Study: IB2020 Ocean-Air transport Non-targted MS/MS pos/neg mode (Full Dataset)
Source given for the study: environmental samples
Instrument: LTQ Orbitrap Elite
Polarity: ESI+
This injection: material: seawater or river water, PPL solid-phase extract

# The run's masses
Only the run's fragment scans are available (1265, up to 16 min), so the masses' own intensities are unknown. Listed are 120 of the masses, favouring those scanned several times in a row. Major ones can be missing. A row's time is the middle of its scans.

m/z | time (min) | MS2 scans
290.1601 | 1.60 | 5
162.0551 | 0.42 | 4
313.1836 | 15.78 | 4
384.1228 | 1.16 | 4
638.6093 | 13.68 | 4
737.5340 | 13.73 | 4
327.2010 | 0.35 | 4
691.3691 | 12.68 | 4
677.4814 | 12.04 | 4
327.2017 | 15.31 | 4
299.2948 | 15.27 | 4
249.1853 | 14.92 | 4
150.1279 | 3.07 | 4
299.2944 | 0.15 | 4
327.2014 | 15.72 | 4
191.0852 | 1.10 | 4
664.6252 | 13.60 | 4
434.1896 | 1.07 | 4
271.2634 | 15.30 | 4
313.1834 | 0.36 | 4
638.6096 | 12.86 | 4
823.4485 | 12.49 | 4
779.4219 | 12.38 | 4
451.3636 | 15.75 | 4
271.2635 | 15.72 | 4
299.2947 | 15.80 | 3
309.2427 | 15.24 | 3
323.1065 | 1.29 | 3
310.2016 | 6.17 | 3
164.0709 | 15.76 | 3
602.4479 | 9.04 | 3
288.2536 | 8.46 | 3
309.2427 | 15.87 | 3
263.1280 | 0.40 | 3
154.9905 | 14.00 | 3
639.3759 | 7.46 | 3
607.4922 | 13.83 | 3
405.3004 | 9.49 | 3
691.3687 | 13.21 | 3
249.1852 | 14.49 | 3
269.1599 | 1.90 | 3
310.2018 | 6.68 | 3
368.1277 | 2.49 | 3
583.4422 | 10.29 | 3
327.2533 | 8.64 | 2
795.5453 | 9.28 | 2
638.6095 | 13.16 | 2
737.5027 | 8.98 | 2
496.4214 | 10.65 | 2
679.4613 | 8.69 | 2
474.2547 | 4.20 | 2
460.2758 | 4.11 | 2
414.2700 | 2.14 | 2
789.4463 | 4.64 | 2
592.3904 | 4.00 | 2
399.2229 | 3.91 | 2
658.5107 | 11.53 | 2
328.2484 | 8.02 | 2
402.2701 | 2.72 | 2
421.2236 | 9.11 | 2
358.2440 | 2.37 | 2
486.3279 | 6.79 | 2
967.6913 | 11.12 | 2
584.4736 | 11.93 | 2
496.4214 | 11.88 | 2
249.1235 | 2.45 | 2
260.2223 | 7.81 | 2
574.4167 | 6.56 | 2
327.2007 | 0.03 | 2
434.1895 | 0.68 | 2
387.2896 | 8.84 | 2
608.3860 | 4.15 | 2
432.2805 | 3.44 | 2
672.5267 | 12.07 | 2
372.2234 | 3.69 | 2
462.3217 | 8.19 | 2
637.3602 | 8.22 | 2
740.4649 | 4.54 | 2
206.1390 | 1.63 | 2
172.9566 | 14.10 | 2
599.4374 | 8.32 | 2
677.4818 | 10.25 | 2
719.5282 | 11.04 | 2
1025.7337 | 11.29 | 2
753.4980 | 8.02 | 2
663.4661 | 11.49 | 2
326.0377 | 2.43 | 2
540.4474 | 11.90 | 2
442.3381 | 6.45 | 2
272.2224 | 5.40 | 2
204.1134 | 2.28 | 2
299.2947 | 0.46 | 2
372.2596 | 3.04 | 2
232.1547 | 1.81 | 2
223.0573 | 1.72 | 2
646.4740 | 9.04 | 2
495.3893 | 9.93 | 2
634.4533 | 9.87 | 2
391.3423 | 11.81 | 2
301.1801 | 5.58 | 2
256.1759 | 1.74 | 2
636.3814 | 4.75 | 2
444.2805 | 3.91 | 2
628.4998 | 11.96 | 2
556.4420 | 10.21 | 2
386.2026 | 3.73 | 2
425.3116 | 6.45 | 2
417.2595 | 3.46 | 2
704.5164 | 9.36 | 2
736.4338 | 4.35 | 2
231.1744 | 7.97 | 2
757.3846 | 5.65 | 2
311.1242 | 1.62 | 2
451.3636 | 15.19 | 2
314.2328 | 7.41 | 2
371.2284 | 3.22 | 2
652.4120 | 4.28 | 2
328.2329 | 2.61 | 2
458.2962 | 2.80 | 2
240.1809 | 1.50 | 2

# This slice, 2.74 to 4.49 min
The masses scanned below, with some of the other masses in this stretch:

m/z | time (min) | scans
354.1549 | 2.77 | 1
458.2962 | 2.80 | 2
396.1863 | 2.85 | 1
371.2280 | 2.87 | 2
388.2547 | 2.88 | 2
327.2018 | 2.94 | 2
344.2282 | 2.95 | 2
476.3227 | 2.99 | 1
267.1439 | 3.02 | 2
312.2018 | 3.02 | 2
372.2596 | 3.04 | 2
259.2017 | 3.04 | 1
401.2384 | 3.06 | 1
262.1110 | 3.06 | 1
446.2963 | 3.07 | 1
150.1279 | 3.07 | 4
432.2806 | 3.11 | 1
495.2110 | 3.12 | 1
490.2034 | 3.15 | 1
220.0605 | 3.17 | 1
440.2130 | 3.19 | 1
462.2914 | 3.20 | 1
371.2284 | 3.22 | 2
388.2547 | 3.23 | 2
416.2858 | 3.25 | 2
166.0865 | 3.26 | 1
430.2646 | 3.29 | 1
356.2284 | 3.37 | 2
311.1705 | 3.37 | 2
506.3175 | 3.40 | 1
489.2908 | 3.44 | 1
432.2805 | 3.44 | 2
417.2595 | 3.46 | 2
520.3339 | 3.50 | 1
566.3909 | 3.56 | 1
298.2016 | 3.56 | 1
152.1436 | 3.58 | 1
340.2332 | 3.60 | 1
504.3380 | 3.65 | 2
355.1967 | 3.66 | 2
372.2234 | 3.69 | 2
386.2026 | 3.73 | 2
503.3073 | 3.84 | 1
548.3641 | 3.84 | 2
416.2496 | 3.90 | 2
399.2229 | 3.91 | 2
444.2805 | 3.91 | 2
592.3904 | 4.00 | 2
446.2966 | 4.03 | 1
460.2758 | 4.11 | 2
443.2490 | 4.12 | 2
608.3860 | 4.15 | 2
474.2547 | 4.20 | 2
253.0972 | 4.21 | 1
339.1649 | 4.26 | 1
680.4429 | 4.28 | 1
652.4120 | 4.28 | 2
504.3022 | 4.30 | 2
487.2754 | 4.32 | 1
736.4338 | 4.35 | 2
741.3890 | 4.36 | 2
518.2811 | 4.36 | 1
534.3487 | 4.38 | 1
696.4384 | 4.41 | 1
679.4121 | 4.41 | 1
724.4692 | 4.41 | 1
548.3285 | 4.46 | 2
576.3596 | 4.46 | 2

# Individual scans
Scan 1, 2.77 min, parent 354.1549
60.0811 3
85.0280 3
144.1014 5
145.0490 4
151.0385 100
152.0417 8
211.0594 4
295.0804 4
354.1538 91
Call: The ion is C17H24NO7+. Estimated probability 0.98.
Fragment ions:
354.1538: C17H24NO7+ (precursor)
151.0385: C8H7O3+
145.0490: C6H9O4+
144.1014: C7H14NO2+

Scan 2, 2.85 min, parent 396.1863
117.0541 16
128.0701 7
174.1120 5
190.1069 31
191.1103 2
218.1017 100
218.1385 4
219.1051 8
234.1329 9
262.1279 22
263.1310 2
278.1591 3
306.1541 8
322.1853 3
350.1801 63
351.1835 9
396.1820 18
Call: The ion is C16H30NO10+. Estimated probability 0.96.
Fragment ions:
396.1820: C16H30NO10+ (precursor)
350.1801: C15H28NO8+
306.1541: C13H24NO7+
262.1279: C11H20NO6+
234.1329: C10H20NO5+
218.1017: C9H16NO5+
190.1069: C8H16NO4+
174.1120: C8H16NO3+
128.0701: C6H10NO2+
117.0541: C5H9O3+

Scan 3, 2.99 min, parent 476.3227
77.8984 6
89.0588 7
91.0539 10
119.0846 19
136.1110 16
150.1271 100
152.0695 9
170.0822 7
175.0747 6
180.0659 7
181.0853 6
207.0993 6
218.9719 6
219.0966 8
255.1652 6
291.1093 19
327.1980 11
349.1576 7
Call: Best ion formula, uncertain: C24H46NO8+. This spectrum alone may not be enough to confirm it. Estimated probability 0.65.
Fragment ions:
181.0853: C10H13O3+
175.0747: C11H11O2+
152.0695: C8H10NO2+
150.1271: C10H16N+
119.0846: C9H11+
91.0539: C7H7+
89.0588: C4H9O2+

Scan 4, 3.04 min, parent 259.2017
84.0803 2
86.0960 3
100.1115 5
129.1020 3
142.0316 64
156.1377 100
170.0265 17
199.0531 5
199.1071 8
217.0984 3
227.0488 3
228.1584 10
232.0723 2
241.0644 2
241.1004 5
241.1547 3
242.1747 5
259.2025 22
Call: Best ion formula, uncertain: C13H27N2O3+. Estimated probability 0.58.
Fragment ions:
259.2025: C13H27N2O3+ (precursor)
242.1747: C13H24NO3+
228.1584: C12H22NO3+
156.1377: C9H18NO+
100.1115: C6H14N+

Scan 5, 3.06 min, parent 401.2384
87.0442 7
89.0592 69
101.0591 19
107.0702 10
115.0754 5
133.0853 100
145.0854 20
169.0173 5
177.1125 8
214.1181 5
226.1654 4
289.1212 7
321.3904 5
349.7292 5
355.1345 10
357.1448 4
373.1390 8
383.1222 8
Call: C17H37O10+; most likely C17H36O10 as [M+H]+. No structure assigned. Estimated probability 0.93.
Fragment ions:
145.0854: C7H13O3+
133.0853: C6H13O3+
115.0754: C6H11O2+
107.0702: C4H11O3+
101.0591: C5H9O2+
89.0592: C4H9O2+
87.0442: C4H7O2+
Candidates for C17H36O10 [M+H]+, with the chance of each:
OCCOCCOCCOCCOCC(O)COCCOCCOCCO (in silico): 8%
OCCOCCOCCOCCOCC(CO)OCCOCCOCCO (in silico): 3%
not listed: 89%

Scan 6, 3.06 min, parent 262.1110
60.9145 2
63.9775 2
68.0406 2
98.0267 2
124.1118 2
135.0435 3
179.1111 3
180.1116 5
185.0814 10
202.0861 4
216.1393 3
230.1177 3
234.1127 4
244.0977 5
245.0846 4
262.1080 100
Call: The ion is C11H20NO4S+. This scan alone may not settle the call.

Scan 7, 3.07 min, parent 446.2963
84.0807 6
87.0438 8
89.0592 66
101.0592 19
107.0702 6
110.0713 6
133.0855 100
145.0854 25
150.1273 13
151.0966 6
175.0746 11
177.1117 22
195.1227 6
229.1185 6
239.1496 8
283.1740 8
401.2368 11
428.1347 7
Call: C19H44NO10+; most likely C19H40O10 as [M+NH4]+. No structure assigned. Estimated probability 0.92.
Fragment ions:
401.2368: C17H37O10+
283.1740: C12H27O7+
195.1227: C8H19O5+
177.1117: C8H17O4+
175.0746: C11H11O2+
151.0966: C6H15O4+
150.1273: C10H16N+
145.0854: C7H13O3+
133.0855: C6H13O3+
107.0702: C4H11O3+
101.0592: C5H9O2+
89.0592: C4H9O2+
87.0438: C4H7O2+

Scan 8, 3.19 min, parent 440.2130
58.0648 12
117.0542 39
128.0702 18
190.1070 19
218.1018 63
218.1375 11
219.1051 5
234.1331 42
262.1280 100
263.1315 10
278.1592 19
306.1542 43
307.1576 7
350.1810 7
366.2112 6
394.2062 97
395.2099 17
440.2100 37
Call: The ion is C18H34NO11+. Estimated probability 0.93.
Fragment ions:
440.2100: C18H34NO11+ (precursor)
394.2062: C17H32NO9+
366.2112: C16H32NO8+
306.1542: C13H24NO7+
278.1592: C12H24NO6+
262.1280: C11H20NO6+
234.1331: C10H20NO5+
218.1375: C10H20NO4+
218.1018: C9H16NO5+
190.1070: C8H16NO4+
128.0702: C6H10NO2+
117.0542: C5H9O3+
58.0648: C3H8N+

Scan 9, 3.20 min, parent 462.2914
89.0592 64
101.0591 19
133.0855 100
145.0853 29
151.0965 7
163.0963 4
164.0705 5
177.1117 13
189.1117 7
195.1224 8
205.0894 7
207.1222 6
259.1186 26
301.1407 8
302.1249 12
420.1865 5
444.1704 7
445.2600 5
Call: C19H44NO11+; most likely C19H40O11 as [M+NH4]+. No structure assigned. This scan alone may not settle the call. Estimated probability 0.91.
Fragment ions:
207.1222: C9H19O5+
195.1224: C8H19O5+
189.1117: C9H17O4+
177.1117: C8H17O4+
164.0705: C9H10NO2+
163.0963: C7H15O4+
151.0965: C6H15O4+
145.0853: C7H13O3+
133.0855: C6H13O3+
101.0591: C5H9O2+
89.0592: C4H9O2+
Candidates for C19H40O11 [M+NH4]+, with the chance of each:
OCCOCCOCCOCCOCC(O)COCCOCCOCCOCCO (in silico): 5%
OCCOCCOCCOCCOCCOCC(O)COCCOCCOCCO (in silico): 5%
not listed: 90%

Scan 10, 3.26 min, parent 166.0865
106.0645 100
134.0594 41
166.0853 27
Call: C9H12NO2+; most likely C9H11NO2 as [M+H]+. No structure assigned. Estimated probability 0.94.
Fragment ions:
166.0853: C9H12NO2+ (precursor)
134.0594: C8H8NO+
106.0645: C7H8N+
Candidates for C9H11NO2 [M+H]+, with the chance of each:
methyl 3-pyridin-2-ylpropanoate, COC(=O)CCc1ccccn1: 30%
1-methoxy-3-pyridin-2-ylpropan-2-one, COCC(=O)Cc1ccccn1: 6%
methyl 2-(2-aminophenyl)acetate, COC(=O)Cc1ccccc1N: 5%
not listed: 59%

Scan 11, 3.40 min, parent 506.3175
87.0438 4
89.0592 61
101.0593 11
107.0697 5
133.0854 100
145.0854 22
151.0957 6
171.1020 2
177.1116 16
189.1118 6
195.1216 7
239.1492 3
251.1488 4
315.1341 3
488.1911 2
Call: C21H48NO12+; most likely C21H44O12 as [M+NH4]+. No structure assigned. Estimated probability 0.99.
Fragment ions:
195.1216: C8H19O5+
189.1118: C9H17O4+
177.1116: C8H17O4+
151.0957: C6H15O4+
145.0854: C7H13O3+
133.0854: C6H13O3+
107.0697: C4H11O3+
101.0593: C5H9O2+
89.0592: C4H9O2+
Candidates for C21H44O12 [M+NH4]+, with the chance of each:
OCCOCCOCCOCCOCCOCC(O)COCCOCCOCCOCCO (in silico): 6%
OCCOCCOCCOCCOCCOCCOCC(O)COCCOCCOCCO (in silico): 6%
not listed: 88%

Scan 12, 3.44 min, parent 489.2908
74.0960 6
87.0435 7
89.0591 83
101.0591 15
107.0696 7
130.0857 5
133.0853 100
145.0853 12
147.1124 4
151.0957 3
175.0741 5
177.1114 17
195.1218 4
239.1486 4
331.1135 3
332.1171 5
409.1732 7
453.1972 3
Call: Comes out with scan 11, and together they fit one molecule, C21H44O12, as [M+NH4]+ there and [M+H]+ here. That would make the ion C21H45O12+.
Fragment ions:
177.1114: C8H17O4+
175.0741: C11H11O2+
145.0853: C7H13O3+
133.0853: C6H13O3+
107.0696: C4H11O3+
101.0591: C5H9O2+
89.0591: C4H9O2+
87.0435: C4H7O2+
Candidates for C21H44O12 [M+H]+, with the chance of each:
OCCOCCOCCOCCOCCOCCOCC(O)COCCOCCOCCO (in silico): 6%
OCCOCCOCCOCCOCCOCC(O)COCCOCCOCCOCCO (in silico): 4%
not listed: 90%

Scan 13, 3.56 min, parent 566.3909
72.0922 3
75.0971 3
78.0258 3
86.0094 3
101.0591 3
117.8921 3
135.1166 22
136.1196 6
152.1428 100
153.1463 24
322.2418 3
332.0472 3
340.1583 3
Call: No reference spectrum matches. Tentative formulas, best first: C28H56NO10+ 0.53. Assuming C28H56NO10+: peaks explained: 152.1428 C10H18N+, 135.1166 C10H15+.

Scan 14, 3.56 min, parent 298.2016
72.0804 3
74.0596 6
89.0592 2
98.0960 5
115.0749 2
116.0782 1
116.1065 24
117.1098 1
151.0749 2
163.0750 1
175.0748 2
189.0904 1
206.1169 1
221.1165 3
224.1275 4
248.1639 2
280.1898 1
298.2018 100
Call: C16H28NO4+; most likely C16H27NO4 as [M+H]+. No structure assigned. Estimated probability 1.00.
Fragment ions:
298.2018: C16H28NO4+ (precursor)
280.1898: C16H26NO3+
248.1639: C15H22NO2+
224.1275: C12H18NO3+
221.1165: C13H17O3+
151.0749: C9H11O2+
116.1065: C6H14NO+
115.0749: C6H11O2+
98.0960: C6H12N+
74.0596: C3H8NO+
72.0804: C4H10N+

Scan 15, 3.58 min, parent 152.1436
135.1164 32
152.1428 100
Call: The ion is C10H18N+. Estimated probability 1.00.
Fragment ions:
152.1428: C10H18N+ (precursor)
135.1164: C10H15+

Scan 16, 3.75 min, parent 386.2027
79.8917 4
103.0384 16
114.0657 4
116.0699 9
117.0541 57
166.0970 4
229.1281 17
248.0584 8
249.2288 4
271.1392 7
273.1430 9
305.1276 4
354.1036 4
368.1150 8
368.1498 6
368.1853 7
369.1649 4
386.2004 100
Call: C15H32NO10+; most likely C15H28O10 as [M+NH4]+. No structure assigned. This scan alone may not settle the call. Estimated probability 0.71.
Fragment ions:
386.2004: C15H32NO10+ (precursor)
117.0541: C5H9O3+
103.0384: C4H7O3+
Candidates for C15H28O10 [M+NH4]+, with the chance of each:
COC(=O)COCCOCCOCCOCCOCCOCC(=O)O: 32%
not listed: 68%

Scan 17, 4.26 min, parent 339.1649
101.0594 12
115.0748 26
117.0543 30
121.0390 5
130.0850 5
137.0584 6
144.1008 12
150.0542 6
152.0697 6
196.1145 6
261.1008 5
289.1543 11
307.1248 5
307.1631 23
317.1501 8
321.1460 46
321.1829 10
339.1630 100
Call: Best ion formula, uncertain: C14H27O9+. This scan alone may not settle the call.

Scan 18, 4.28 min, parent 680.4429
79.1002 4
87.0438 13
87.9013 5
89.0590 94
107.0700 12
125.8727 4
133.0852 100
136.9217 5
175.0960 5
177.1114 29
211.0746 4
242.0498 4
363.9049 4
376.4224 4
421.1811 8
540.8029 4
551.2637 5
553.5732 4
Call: Tentatively OCCOCCOCCOCCOCCOCCOCCCCOCCOCCOCCOCCOCCOCCOCCO or a related isomer (C30H62O15, [M+NH4]+). Estimated probability 0.52.
Fragment ions:
211.0746: C14H11O2+
177.1114: C8H17O4+
175.0960: C8H15O4+
133.0852: C6H13O3+
107.0700: C4H11O3+
89.0590: C4H9O2+
87.0438: C4H7O2+

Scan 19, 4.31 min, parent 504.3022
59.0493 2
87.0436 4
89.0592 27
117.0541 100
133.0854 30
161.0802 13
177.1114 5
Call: [M+NH4]+ of C21H42O12, probably COC(=O)COCCOCCOCCOCCOCCOCCOCCOCCOCCO. Estimated probability 0.79.
Fragment ions:
177.1114: C8H17O4+
161.0802: C7H13O4+
133.0854: C6H13O3+
117.0541: C5H9O3+
89.0592: C4H9O2+
87.0436: C4H7O2+
Candidates for C21H42O12 [M+NH4]+, with the chance of each:
COC(=O)COCCOCCOCCOCCOCCOCCOCCOCCOCCO: 79%
not listed: 21%

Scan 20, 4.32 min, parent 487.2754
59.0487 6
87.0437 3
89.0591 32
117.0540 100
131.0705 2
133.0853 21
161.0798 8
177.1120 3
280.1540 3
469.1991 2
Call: Elutes with scan 19, and the two masses fit one molecule, C21H42O12, as [M+NH4]+ there and [M+H]+ here. [M+H]+ of C21H42O12; best candidate, uncertain: COC(=O)COCCOCCOCCOCCOCCOCCOCCOCCOCCO. Estimated probability 0.63.
Fragment ions:
161.0798: C7H13O4+
133.0853: C6H13O3+
117.0540: C5H9O3+
89.0591: C4H9O2+
59.0487: C3H7O+
Candidates for C21H42O12 [M+H]+, with the chance of each:
COC(=O)COCCOCCOCCOCCOCCOCCOCCOCCOCCO: 63%
O=C(O)CCOCCOCCOCCOCCOCCOCCOCCOCCOCCO: 7%
not listed: 30%

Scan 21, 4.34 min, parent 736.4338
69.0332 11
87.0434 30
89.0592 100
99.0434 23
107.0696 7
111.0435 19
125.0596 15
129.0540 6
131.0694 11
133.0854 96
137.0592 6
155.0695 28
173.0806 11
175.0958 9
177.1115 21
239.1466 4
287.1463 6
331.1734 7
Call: C32H66NO17+; most likely C32H62O17 as [M+NH4]+. No structure assigned. Estimated probability 0.86.
Fragment ions:
331.1734: C16H27O7+
177.1115: C8H17O4+
175.0958: C8H15O4+
173.0806: C8H13O4+
155.0695: C8H11O3+
137.0592: C8H9O2+
133.0854: C6H13O3+
131.0694: C6H11O3+
129.0540: C6H9O3+
125.0596: C7H9O2+
111.0435: C6H7O2+
107.0696: C4H11O3+
99.0434: C5H7O2+
89.0592: C4H9O2+
87.0434: C4H7O2+
69.0332: C4H5O+
Candidates for C32H62O17 [M+NH4]+, with the chance of each:
OCCOCCOCCOCCOCCOCCOCCOC1COC2C(OCCOCCOCCOCCOCCOCCO)COC12 (in silico): 12%
not listed: 88%

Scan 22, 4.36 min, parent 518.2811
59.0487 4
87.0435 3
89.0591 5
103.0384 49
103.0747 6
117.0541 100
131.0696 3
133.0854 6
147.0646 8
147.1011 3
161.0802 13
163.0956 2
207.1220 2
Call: [M+NH4]+ of C21H40O13; best candidate, uncertain: COC(=O)COCCOCCOCCOCCOCCOCCOCCOCCOCC(=O)O. Estimated probability 0.67. Likely class: Carboxylic acids and derivatives.
Fragment ions:
161.0802: C7H13O4+
147.0646: C6H11O4+
133.0854: C6H13O3+
117.0541: C5H9O3+
103.0747: C5H11O2+
103.0384: C4H7O3+
89.0591: C4H9O2+
59.0487: C3H7O+
Candidates for C21H40O13 [M+NH4]+, with the chance of each:
COC(=O)COCCOCCOCCOCCOCCOCCOCCOCCOCC(=O)O: 67%
not listed: 33%

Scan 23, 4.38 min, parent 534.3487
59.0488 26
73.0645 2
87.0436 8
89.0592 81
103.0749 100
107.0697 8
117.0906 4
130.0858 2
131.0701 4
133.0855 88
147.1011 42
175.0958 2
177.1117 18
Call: [M+NH4]+ of C23H48O12, probably COCCOCCOCCOCCOCCOCCOCCOCCOCCOCCOCCO. Estimated probability 0.72.
Fragment ions:
177.1117: C8H17O4+
147.1011: C7H15O3+
133.0855: C6H13O3+
131.0701: C6H11O3+
107.0697: C4H11O3+
103.0749: C5H11O2+
89.0592: C4H9O2+
87.0436: C4H7O2+
59.0488: C3H7O+
Candidates for C23H48O12 [M+NH4]+, with the chance of each:
COCCOCCOCCOCCOCCOCCOCCOCCOCCOCCOCCO: 72%
not listed: 28%

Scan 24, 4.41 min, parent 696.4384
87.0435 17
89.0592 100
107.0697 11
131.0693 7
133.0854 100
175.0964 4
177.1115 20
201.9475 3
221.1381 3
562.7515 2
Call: [M+NH4]+ of C30H62O16, probably HO-PEG15-OH, OCCOCCOCCOCCOCCOCCOCCOCCOCCOCCOCCOCCOCCOCCOCCO. Estimated probability 0.89.
Fragment ions:
177.1115: C8H17O4+
133.0854: C6H13O3+
131.0693: C6H11O3+
107.0697: C4H11O3+
89.0592: C4H9O2+
87.0435: C4H7O2+
Candidates for C30H62O16 [M+NH4]+, with the chance of each:
HO-PEG15-OH, OCCOCCOCCOCCOCCOCCOCCOCCOCCOCCOCCOCCOCCOCCOCCO: 89%
not listed: 11%

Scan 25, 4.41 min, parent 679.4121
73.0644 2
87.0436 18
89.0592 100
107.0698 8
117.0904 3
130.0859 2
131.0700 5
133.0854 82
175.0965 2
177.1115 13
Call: Comes out with scan 24, and together they fit one molecule, C30H62O16, as [M+NH4]+ there and [M+H]+ here. [M+H]+ of C30H62O16, probably HO-PEG15-OH, OCCOCCOCCOCCOCCOCCOCCOCCOCCOCCOCCOCCOCCOCCOCCO. Estimated probability 0.86.
Fragment ions:
177.1115: C8H17O4+
133.0854: C6H13O3+
131.0700: C6H11O3+
107.0698: C4H11O3+
89.0592: C4H9O2+
87.0436: C4H7O2+
Candidates for C30H62O16 [M+H]+, with the chance of each:
HO-PEG15-OH, OCCOCCOCCOCCOCCOCCOCCOCCOCCOCCOCCOCCOCCOCCOCCO: 86%
not listed: 14%

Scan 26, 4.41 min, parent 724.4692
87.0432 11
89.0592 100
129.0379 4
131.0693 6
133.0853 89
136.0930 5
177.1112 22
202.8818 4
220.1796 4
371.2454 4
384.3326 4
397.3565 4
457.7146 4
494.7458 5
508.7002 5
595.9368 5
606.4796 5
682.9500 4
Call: Best ion formula, uncertain: C32H70NO16+. Estimated probability 0.59.
Fragment ions:
177.1112: C8H17O4+
133.0853: C6H13O3+
131.0693: C6H11O3+
89.0592: C4H9O2+
87.0432: C4H7O2+
Candidates for C32H66O16 [M+NH4]+, with the chance of each:
OCCOCCOCCOCCOCCOCCOCCOCCCCOCCOCCOCCOCCOCCOCCOCCO (in silico): 11%
CCOCCOCCOCCOCCOCCOCCOCCOCCOCCOCCOCCOCCOCCOCCOCCO: 4%
not listed: 85%

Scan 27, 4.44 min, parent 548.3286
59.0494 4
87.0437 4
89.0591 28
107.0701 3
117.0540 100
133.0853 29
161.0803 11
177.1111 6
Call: [M+NH4]+ of C23H46O13, probably COC(=O)COCCOCCOCCOCCOCCOCCOCCOCCOCCOCCO. Estimated probability 0.73.
Fragment ions:
177.1111: C8H17O4+
161.0803: C7H13O4+
133.0853: C6H13O3+
117.0540: C5H9O3+
89.0591: C4H9O2+
87.0437: C4H7O2+
Candidates for C23H46O13 [M+NH4]+, with the chance of each:
COC(=O)COCCOCCOCCOCCOCCOCCOCCOCCOCCOCCO: 73%
O=C(O)CCOCCOCCOCCOCCOCCOCCOCCOCCOCCOCCO: 4%
not listed: 23%

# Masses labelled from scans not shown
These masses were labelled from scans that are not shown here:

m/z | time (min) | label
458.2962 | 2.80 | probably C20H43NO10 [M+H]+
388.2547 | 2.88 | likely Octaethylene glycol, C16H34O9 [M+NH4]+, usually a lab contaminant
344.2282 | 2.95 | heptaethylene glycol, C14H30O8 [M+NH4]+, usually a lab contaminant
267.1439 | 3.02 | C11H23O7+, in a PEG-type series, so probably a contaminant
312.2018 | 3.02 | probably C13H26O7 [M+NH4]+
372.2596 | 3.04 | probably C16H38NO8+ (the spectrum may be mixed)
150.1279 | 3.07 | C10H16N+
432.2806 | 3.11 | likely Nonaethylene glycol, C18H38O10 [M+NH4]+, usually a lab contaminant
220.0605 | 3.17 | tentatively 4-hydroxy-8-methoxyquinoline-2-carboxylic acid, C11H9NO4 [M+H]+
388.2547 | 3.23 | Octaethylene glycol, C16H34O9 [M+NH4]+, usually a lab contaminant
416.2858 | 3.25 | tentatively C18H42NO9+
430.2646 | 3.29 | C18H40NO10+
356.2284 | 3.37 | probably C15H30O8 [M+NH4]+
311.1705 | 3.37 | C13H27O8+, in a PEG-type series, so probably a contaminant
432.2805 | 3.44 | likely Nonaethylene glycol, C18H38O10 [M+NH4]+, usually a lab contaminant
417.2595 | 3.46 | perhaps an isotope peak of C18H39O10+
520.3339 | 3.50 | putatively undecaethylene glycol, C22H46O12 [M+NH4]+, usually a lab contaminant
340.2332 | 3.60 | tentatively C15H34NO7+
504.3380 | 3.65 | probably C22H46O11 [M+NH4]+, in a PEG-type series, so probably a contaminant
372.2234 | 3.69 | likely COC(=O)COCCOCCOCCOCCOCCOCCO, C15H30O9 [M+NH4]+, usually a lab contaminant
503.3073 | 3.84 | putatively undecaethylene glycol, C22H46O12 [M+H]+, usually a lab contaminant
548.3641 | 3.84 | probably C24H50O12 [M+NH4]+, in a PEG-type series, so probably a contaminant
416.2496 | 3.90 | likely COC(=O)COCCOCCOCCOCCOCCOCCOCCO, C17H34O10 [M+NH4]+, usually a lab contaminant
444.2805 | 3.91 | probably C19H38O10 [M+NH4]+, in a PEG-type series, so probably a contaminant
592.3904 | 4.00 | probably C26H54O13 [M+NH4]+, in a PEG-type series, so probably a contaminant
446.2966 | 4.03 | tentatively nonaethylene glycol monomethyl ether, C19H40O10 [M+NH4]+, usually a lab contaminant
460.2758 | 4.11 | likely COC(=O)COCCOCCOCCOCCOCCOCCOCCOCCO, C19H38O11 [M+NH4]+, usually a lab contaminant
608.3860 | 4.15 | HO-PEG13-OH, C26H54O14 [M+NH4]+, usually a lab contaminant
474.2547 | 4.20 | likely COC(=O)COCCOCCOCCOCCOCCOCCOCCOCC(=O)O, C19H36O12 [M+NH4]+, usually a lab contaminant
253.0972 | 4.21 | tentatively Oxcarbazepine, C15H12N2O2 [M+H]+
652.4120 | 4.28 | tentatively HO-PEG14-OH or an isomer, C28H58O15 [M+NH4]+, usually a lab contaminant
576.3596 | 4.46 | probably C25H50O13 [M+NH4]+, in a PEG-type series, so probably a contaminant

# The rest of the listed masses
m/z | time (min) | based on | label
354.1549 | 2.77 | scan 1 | C17H24NO7+
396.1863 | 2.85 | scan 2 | C16H30NO10+
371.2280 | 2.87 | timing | probably [M+H]+ of the molecule that gives 388.2547 (likely Octaethylene glycol), usually a lab contaminant
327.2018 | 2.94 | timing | probably [M+H]+ of the molecule that gives 344.2282 (heptaethylene glycol), usually a lab contaminant
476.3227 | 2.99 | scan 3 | tentatively C24H46NO8+
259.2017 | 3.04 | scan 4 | tentatively C13H27N2O3+
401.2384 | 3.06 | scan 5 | probably C17H36O10 [M+H]+
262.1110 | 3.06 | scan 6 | probably C11H20NO4S+
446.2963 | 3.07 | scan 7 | probably C19H40O10 [M+NH4]+
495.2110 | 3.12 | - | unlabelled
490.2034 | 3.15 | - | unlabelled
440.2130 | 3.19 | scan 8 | C18H34NO11+
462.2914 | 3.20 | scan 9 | probably C19H40O11 [M+NH4]+
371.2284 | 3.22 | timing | probably [M+H]+ of the molecule that gives 388.2547 (Octaethylene glycol), usually a lab contaminant
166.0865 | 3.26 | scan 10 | probably C9H11NO2 [M+H]+
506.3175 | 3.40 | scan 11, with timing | probably [M+NH4]+ of the molecule that gives 489.2908 (C21H44O12)
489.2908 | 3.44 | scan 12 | probably C21H44O12 [M+H]+
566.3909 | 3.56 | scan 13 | unlabelled
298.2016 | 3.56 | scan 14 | probably C16H27NO4 [M+H]+
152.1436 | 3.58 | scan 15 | C10H18N+
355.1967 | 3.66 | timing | probably [M+H]+ of the molecule that gives 372.2234 (likely COC(=O)COCCOCCOCCOCCOCCOCCO), usually a lab contaminant
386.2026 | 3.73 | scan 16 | probably C15H28O10 [M+NH4]+
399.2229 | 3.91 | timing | probably [M+H]+ of the molecule that gives 416.2496 (likely COC(=O)COCCOCCOCCOCCOCCOCCOCCO), usually a lab contaminant
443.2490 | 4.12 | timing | probably [M+H]+ of the molecule that gives 460.2758 (likely COC(=O)COCCOCCOCCOCCOCCOCCOCCOCCO), usually a lab contaminant
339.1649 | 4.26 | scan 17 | tentatively C14H27O9+
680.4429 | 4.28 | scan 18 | tentatively OCCOCCOCCOCCOCCOCCOCCCCOCCOCCOCCOCCOCCOCCOCCO or an isomer, C30H62O15 [M+NH4]+, usually a lab contaminant
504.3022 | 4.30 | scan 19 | likely COC(=O)COCCOCCOCCOCCOCCOCCOCCOCCOCCO, C21H42O12 [M+NH4]+, usually a lab contaminant
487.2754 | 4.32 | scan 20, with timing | probably [M+H]+ of the molecule that gives 504.3022 (likely COC(=O)COCCOCCOCCOCCOCCOCCOCCOCCOCCO), usually a lab contaminant
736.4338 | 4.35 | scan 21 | probably C32H62O17 [M+NH4]+
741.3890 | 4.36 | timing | probably [M+Na]+ of the molecule that gives 736.4338 (C32H62O17)
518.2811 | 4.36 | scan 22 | tentatively COC(=O)COCCOCCOCCOCCOCCOCCOCCOCCOCC(=O)O, C21H40O13 [M+NH4]+, usually a lab contaminant
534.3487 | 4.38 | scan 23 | likely COCCOCCOCCOCCOCCOCCOCCOCCOCCOCCOCCO, C23H48O12 [M+NH4]+, usually a lab contaminant
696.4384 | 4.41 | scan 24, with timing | probably [M+NH4]+ of the molecule that gives 679.4121 (likely HO-PEG15-OH), usually a lab contaminant
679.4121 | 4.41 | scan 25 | likely HO-PEG15-OH, C30H62O16 [M+H]+, usually a lab contaminant
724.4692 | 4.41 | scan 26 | tentatively C32H70NO16+, in a PEG-type series, so probably a contaminant
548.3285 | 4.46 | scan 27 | likely COC(=O)COCCOCCOCCOCCOCCOCCOCCOCCOCCOCCO, C23H46O13 [M+NH4]+, usually a lab contaminant

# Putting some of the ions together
- At 2.88 min, 2 masses probably come from one molecule, likely Octaethylene glycol (C16H34O9), usually a lab contaminant: 388.2547 [M+NH4]+ and 371.2280 [M+H]+.
- At 2.95 min, 2 masses probably come from one molecule, heptaethylene glycol (C14H30O8), usually a lab contaminant: 344.2282 [M+NH4]+ and 327.2018 [M+H]+.
- At 3.23 min, 2 masses probably come from one molecule, Octaethylene glycol (C16H34O9), usually a lab contaminant: 388.2547 [M+NH4]+ and 371.2284 [M+H]+.
- At 3.44 min, 2 masses probably come from one molecule, C21H44O12: 489.2908 [M+H]+ and 506.3175 [M+NH4]+.
- At 3.69 min, 2 masses probably come from one molecule, likely COC(=O)COCCOCCOCCOCCOCCOCCO (C15H30O9), usually a lab contaminant: 372.2234 [M+NH4]+ and 355.1967 [M+H]+.
- At 3.90 min, 2 masses probably come from one molecule, likely COC(=O)COCCOCCOCCOCCOCCOCCOCCO (C17H34O10), usually a lab contaminant: 416.2496 [M+NH4]+ and 399.2229 [M+H]+.
- At 4.11 min, 2 masses probably come from one molecule, likely COC(=O)COCCOCCOCCOCCOCCOCCOCCOCCO (C19H38O11), usually a lab contaminant: 460.2758 [M+NH4]+ and 443.2490 [M+H]+.
- At 4.30 min, 2 masses probably come from one molecule, likely COC(=O)COCCOCCOCCOCCOCCOCCOCCOCCOCCO (C21H42O12), usually a lab contaminant: 504.3022 [M+NH4]+ and 487.2754 [M+H]+.
- At 4.35 min, 2 masses probably come from one molecule, C32H62O17: 736.4338 [M+NH4]+ and 741.3890 [M+Na]+.
- At 4.41 min, 2 masses probably come from one molecule, likely HO-PEG15-OH (C30H62O16), usually a lab contaminant: 679.4121 [M+H]+ and 696.4384 [M+NH4]+.